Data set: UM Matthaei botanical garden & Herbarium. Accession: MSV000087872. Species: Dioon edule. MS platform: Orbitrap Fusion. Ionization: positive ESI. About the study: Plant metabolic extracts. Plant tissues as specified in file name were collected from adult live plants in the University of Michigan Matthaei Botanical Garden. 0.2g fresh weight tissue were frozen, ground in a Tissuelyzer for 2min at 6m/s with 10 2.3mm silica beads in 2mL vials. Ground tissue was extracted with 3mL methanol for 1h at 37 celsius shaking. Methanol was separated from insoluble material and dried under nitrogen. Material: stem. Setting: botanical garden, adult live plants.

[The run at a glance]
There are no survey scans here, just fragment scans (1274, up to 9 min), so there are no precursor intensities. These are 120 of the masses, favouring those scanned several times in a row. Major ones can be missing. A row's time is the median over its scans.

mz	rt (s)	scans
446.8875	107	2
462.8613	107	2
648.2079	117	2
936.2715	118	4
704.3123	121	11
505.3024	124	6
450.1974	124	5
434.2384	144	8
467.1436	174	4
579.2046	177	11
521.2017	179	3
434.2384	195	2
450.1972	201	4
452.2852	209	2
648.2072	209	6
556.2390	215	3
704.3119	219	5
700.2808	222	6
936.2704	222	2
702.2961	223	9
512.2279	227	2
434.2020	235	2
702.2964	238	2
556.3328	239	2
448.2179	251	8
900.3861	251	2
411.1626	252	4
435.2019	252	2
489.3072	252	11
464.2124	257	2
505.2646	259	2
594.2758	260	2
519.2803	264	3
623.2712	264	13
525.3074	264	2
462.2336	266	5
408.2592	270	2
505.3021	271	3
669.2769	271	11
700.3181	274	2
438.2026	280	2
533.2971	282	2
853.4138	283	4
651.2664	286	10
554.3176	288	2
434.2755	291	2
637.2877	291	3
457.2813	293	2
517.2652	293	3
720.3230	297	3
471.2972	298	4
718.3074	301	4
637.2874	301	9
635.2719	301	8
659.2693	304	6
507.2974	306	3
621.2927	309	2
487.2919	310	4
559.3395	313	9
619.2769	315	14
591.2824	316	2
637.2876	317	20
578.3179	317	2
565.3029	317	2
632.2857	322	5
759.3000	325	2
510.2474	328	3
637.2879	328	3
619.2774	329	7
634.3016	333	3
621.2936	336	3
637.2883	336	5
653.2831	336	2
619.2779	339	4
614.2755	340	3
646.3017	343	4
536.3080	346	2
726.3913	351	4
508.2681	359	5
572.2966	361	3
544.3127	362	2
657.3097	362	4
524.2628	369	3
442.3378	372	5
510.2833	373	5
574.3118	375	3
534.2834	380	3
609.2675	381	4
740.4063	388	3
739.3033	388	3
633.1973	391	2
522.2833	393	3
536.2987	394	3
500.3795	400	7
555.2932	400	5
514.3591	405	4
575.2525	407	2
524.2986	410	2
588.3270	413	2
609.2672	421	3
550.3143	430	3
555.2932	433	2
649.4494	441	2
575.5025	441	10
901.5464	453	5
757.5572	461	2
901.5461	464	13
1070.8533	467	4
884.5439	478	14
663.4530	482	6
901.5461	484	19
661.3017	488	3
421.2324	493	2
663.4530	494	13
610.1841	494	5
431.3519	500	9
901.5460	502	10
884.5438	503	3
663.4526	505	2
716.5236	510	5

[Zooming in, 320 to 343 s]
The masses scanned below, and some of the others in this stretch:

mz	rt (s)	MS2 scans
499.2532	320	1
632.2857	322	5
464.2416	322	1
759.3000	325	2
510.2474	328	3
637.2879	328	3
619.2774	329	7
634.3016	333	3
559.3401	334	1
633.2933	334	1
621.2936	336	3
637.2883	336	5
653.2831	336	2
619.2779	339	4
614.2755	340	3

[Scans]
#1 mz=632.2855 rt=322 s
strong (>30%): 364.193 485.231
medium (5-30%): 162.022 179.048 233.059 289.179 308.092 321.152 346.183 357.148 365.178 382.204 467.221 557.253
Ion formula probably C28H46N3O11S+.
Peak assignments: 162.022: C5H8NO3S+ | 289.179: C18H25O3+ | 321.152: C18H25O3S+ | 357.148: C16H25N2O5S+ | 364.193: C20H30NO3S+ | 365.178: C20H29O4S+ | 382.204: C20H32NO4S+ | 467.221: C23H35N2O6S+ | 485.231: C23H37N2O7S+ | 557.253: C26H41N2O9S+ (loss of C2H5NO2)

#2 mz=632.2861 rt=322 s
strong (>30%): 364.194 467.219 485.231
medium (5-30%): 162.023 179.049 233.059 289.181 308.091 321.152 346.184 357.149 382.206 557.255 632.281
Ion formula probably C28H46N3O11S+.
Peak assignments: 162.023: C5H8NO3S+ | 289.181: C18H25O3+ | 321.152: C18H25O3S+ | 346.184: C20H28NO2S+ | 364.194: C20H30NO3S+ | 382.206: C20H32NO4S+ | 467.219: C26H31N2O6+ | 485.231: C23H37N2O7S+ | 632.281: C28H46N3O11S+ precursor

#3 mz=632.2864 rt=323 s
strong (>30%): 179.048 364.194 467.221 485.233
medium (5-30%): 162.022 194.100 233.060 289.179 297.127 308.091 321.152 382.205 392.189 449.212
Ion formula probably C28H46N3O11S+.
Peak assignments: 162.022: C5H8NO3S+ | 194.100: C11H16NS+ | 289.179: C18H25O3+ | 308.091: C10H18N3O6S+ | 321.152: C18H25O3S+ | 364.194: C20H30NO3S+ | 382.205: C20H32NO4S+ | 449.212: C23H33N2O5S+ | 467.221: C23H35N2O6S+ | 485.233: C23H37N2O7S+

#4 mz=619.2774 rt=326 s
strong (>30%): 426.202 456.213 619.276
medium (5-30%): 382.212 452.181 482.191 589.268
Ion formula probably C33H39N4O8+. This scan alone may not settle the call.
Peak assignments: 382.212: C22H28N3O3+ | 426.202: C23H28N3O5+ | 452.181: C24H26N3O6+ | 456.213: C24H30N3O6+ | 482.191: C25H28N3O7+ | 619.276: C33H39N4O8+ precursor

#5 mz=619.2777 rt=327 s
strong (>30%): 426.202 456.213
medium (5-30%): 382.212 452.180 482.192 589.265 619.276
Ion formula probably C33H39N4O8+. This scan alone may not settle the call.
Peak assignments: 382.212: C22H28N3O3+ | 426.202: C23H28N3O5+ | 456.213: C24H30N3O6+ | 482.192: C25H28N3O7+ | 589.265: C32H37N4O7+ (loss of CH2O) | 619.276: C33H39N4O8+ precursor

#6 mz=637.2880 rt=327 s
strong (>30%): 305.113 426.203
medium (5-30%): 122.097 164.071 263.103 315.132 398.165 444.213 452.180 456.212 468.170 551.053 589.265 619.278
C33H41N4O9+; most likely C33H40N4O9 as [M+H]+. No structure assigned. This scan alone may not settle the call.
Peak assignments: 122.097: C8H12N+ | 164.071: C9H10NO2+ | 263.103: C13H15N2O4+ | 305.113: C15H17N2O5+ | 426.203: C23H28N3O5+ | 444.213: C23H30N3O6+ | 456.212: C24H30N3O6+ | 589.265: C32H37N4O7+ (loss of CH4O2) | 619.278: C33H39N4O8+ (loss of H2O)

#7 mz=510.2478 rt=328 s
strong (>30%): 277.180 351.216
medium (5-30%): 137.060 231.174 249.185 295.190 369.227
Formula only (level 4): C29H35NO7, [M+H]+.
Peak assignments: 137.060: C8H9O2+ | 231.174: C16H23O+ | 249.185: C16H25O2+ | 277.180: C17H25O3+ | 295.190: C17H27O4+ | 351.216: C20H31O5+

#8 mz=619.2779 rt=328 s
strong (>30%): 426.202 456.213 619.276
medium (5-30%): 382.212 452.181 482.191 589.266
Ion formula probably C33H39N4O8+. This scan alone may not settle the call.
Peak assignments: 382.212: C22H28N3O3+ | 426.202: C23H28N3O5+ | 452.181: C24H26N3O6+ | 456.213: C24H30N3O6+ | 482.191: C25H28N3O7+ | 589.266: C32H37N4O7+ (loss of CH2O) | 619.276: C33H39N4O8+ precursor

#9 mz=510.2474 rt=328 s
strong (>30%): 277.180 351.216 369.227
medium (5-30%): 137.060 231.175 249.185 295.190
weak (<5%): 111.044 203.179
Candidate ion formulas, none certain: C29H36NO7+, score 0.72. If right, neutral C29H35NO7, [M+H]+. Assuming C29H36NO7+: assigned ions: 351.216 C20H31O5+, 295.190 C17H27O4+, 277.180 C17H25O3+, 249.185 C16H25O2+, 231.175 C16H23O+, 203.179 C15H23+, 137.060 C8H9O2+, 111.044 C6H7O2+.

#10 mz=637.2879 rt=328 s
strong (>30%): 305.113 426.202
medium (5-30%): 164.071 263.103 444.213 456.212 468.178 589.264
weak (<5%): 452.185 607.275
C33H41N4O9+; most likely C33H40N4O9 as [M+H]+. No structure assigned. This scan alone may not settle the call.
Peak assignments: 164.071: C9H10NO2+ | 263.103: C13H15N2O4+ | 305.113: C15H17N2O5+ | 426.202: C23H28N3O5+ | 444.213: C23H30N3O6+ | 456.212: C24H30N3O6+ | 468.178: C24H26N3O7+ | 607.275: C32H39N4O8+ (loss of CH2O)

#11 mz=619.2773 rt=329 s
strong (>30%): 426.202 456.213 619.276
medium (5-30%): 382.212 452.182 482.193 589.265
Ion formula probably C33H39N4O8+. This scan alone may not settle the call.
Peak assignments: 382.212: C22H28N3O3+ | 426.202: C23H28N3O5+ | 452.182: C24H26N3O6+ | 456.213: C24H30N3O6+ | 482.193: C25H28N3O7+ | 589.265: C32H37N4O7+ (loss of CH2O) | 619.276: C33H39N4O8+ precursor

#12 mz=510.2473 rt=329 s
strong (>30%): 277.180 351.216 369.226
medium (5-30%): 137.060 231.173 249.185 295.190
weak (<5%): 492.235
Candidate ion formulas, none certain: C27H37NNaO7+, score 0.08.

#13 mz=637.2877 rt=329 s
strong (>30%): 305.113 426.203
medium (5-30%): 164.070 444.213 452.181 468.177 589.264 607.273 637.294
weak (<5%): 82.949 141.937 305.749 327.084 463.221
C33H41N4O9+; most likely C33H40N4O9 as [M+H]+. No structure assigned. This scan alone may not settle the call.
Peak assignments: 164.070: C9H10NO2+ | 305.113: C15H17N2O5+ | 426.203: C23H28N3O5+ | 444.213: C23H30N3O6+ | 452.181: C24H26N3O6+ | 468.177: C24H26N3O7+ | 637.294: C33H41N4O9+ precursor

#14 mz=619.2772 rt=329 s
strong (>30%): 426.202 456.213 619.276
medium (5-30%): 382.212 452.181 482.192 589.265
Ion formula probably C33H39N4O8+. This scan alone may not settle the call.
Peak assignments: 382.212: C22H28N3O3+ | 426.202: C23H28N3O5+ | 452.181: C24H26N3O6+ | 456.213: C24H30N3O6+ | 482.192: C25H28N3O7+ | 589.265: C32H37N4O7+ (loss of CH2O) | 619.276: C33H39N4O8+ precursor

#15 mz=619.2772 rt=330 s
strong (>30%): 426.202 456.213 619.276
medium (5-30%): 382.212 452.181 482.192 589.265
Ion formula probably C33H39N4O8+. This scan alone may not settle the call.
Peak assignments: 382.212: C22H28N3O3+ | 426.202: C23H28N3O5+ | 452.181: C24H26N3O6+ | 456.213: C24H30N3O6+ | 482.192: C25H28N3O7+ | 589.265: C32H37N4O7+ (loss of CH2O) | 619.276: C33H39N4O8+ precursor

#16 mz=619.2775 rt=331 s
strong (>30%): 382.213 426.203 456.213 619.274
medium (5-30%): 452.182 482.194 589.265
Ion formula probably C33H39N4O8+. This scan alone may not settle the call.
Peak assignments: 382.213: C22H28N3O3+ | 426.203: C23H28N3O5+ | 452.182: C24H26N3O6+ | 456.213: C24H30N3O6+ | 589.265: C32H37N4O7+ (loss of CH2O) | 619.274: C33H39N4O8+ precursor

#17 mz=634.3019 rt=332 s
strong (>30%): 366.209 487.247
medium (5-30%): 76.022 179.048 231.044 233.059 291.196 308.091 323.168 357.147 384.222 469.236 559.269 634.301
C28H48N3O11S+; most likely C28H47N3O11S as [M+H]+. No structure assigned. Likely class: Carboxylic acids and derivatives.
Peak assignments: 76.022: C2H6NS+ | 291.196: C18H27O3+ | 308.091: C10H18N3O6S+ | 323.168: C18H27O3S+ | 366.209: C20H32NO3S+ | 469.236: C23H37N2O6S+ | 487.247: C23H39N2O7S+ | 559.269: C26H43N2O9S+ (loss of C2H5NO2) | 634.301: C28H48N3O11S+ precursor

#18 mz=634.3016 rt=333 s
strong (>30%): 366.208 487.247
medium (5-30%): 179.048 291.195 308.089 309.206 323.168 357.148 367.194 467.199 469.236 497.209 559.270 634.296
C28H48N3O11S+; most likely C28H47N3O11S as [M+H]+. No structure assigned. Likely class: Carboxylic acids and derivatives.
Peak assignments: 291.195: C18H27O3+ | 308.089: C15H16O7+• | 309.206: C18H29O4+ | 323.168: C18H27O3S+ | 357.148: C16H25N2O5S+ | 367.194: C20H31O4S+ | 469.236: C23H37N2O6S+ | 487.247: C23H39N2O7S+ | 497.209: C24H35NO8S+• | 559.270: C26H43N2O9S+ (loss of C2H5NO2) | 634.296: C28H48N3O11S+ precursor

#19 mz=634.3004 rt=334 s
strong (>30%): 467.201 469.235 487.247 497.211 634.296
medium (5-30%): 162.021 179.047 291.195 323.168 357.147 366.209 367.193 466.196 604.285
C28H48N3O11S+; most likely C28H47N3O11S as [M+H]+. No structure assigned.
Peak assignments: 291.195: C18H27O3+ | 323.168: C18H27O3S+ | 367.193: C20H31O4S+ | 487.247: C23H39N2O7S+ | 634.296: C28H48N3O11S+ precursor

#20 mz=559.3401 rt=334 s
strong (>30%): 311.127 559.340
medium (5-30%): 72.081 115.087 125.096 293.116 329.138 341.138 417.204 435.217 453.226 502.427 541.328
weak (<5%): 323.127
Fragments with one fitting formula: 125.096 C8H13O+. Candidate ion formulas, none certain: C34H48NaO5+, score 0.13.

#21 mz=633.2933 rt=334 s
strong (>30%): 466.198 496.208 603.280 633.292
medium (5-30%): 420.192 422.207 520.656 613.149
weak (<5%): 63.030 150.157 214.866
Ion formula probably C34H41N4O8+. This scan alone may not settle the call.
Structure candidates for C34H40N4O8 [M+H]+, most likely first: C=CC1=C(C)C(Cc2[nH]c(C3c4[nH]c(CC5NC(=O)C(C)=C5CCO)c(C)c4C(=O)C3C(=O)OC)c(CCC(=O)O)c2C)NC1=O (0.35) | none of these (0.65)
Peak assignments: 420.192: C24H26N3O4+ | 422.207: C24H28N3O4+ | 466.198: C25H28N3O6+ | 496.208: C26H30N3O7+ | 603.280: C33H39N4O7+ (loss of CH2O) | 633.292: C34H41N4O8+ precursor

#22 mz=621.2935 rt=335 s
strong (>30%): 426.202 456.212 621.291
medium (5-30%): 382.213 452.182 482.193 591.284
Ion formula probably C28H46NO14+. The selected precursor is its M+1 isotope peak.

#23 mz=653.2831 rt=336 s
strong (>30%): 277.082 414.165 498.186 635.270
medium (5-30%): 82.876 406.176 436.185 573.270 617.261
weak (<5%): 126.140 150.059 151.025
Ion formula probably C33H41N4O10+. This ion alone may not settle the call.
Peak assignments: 277.082: C13H13N2O5+ | 406.176: C23H24N3O4+ | 414.165: C21H24N3O6+ | 436.185: C21H28N2O8+• | 498.186: C25H28N3O8+ | 617.261: C33H37N4O8+ (loss of 2 H2O) | 635.270: C33H39N4O9+ (loss of H2O)

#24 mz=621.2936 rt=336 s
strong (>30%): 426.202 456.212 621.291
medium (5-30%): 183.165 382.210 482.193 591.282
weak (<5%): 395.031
Ion formula probably C28H46NO14+. The selected precursor is its M+1 isotope peak.

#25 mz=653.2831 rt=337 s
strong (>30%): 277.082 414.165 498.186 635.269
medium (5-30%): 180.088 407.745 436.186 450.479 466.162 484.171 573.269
Unassigned.

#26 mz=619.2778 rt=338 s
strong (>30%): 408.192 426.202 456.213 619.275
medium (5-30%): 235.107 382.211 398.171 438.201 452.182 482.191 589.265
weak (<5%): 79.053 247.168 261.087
Ion formula probably C33H39N4O8+. This scan alone may not settle the call.
Peak assignments: 235.107: C12H15N2O3+ | 261.087: C13H13N2O4+ | 398.171: C21H24N3O5+ | 408.192: C23H26N3O4+ | 426.202: C23H28N3O5+ | 438.201: C24H28N3O5+ | 452.182: C24H26N3O6+ | 456.213: C24H30N3O6+ | 482.191: C25H28N3O7+ | 589.265: C32H37N4O7+ (loss of CH2O) | 619.275: C33H39N4O8+ precursor

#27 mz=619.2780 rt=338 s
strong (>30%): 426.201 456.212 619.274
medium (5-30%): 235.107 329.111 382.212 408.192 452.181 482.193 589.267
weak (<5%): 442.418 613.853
C33H39N4O8+; most likely C33H38N4O8 as [M+H]+. No structure assigned. This scan alone may not settle the call.
Peak assignments: 235.107: C12H15N2O3+ | 382.212: C22H28N3O3+ | 408.192: C23H26N3O4+ | 426.201: C20H30N2O8+• | 452.181: C24H26N3O6+ | 456.212: C24H30N3O6+ | 482.193: C25H28N3O7+ | 589.267: C32H37N4O7+ (loss of CH2O) | 619.274: C33H39N4O8+ precursor

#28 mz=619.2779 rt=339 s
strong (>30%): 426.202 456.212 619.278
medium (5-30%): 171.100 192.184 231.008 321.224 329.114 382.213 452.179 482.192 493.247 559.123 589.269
C33H39N4O8+; most likely C33H38N4O8 as [M+H]+. No structure assigned. This scan alone may not settle the call.
Peak assignments: 329.114: C17H17N2O5+ | 382.213: C22H28N3O3+ | 426.202: C23H28N3O5+ | 456.212: C24H30N3O6+ | 482.192: C25H28N3O7+ | 619.278: C33H39N4O8+ precursor

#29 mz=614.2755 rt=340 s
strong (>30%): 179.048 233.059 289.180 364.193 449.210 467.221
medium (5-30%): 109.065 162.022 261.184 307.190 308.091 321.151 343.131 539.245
Neutral losses: C2H5NO2 to 539.245. Fragments with one fitting formula: 109.065 C7H9O+.

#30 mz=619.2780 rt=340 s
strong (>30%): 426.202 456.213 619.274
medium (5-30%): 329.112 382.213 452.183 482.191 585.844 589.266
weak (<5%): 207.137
C33H39N4O8+; most likely C33H38N4O8 as [M+H]+. No structure assigned. This scan alone may not settle the call.
Peak assignments: 382.213: C22H28N3O3+ | 426.202: C23H28N3O5+ | 456.213: C24H30N3O6+ | 482.191: C25H28N3O7+ | 589.266: C32H37N4O7+ (loss of CH2O) | 619.274: C33H39N4O8+ precursor

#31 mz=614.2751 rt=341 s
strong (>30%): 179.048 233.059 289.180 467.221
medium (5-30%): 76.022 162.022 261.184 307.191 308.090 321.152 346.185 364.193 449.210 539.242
Neutral losses: C2H5NO2 to 539.242.

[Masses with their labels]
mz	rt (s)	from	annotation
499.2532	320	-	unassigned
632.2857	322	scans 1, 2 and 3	tentatively C28H46N3O11S+
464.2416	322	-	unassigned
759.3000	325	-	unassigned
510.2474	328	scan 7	probably C29H35NO7 [M+H]+
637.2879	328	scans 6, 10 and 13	probably C33H40N4O9 [M+H]+
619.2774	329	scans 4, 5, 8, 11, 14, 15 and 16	tentatively C33H39N4O8+
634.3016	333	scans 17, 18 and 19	probably C28H47N3O11S [M+H]+
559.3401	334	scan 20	unassigned
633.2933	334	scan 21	tentatively C34H41N4O8+
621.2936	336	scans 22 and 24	perhaps an isotope peak of C28H46NO14+
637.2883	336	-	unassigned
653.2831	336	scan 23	tentatively C33H41N4O10+
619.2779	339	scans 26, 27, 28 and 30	probably C33H38N4O8 [M+H]+
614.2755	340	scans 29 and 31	unassigned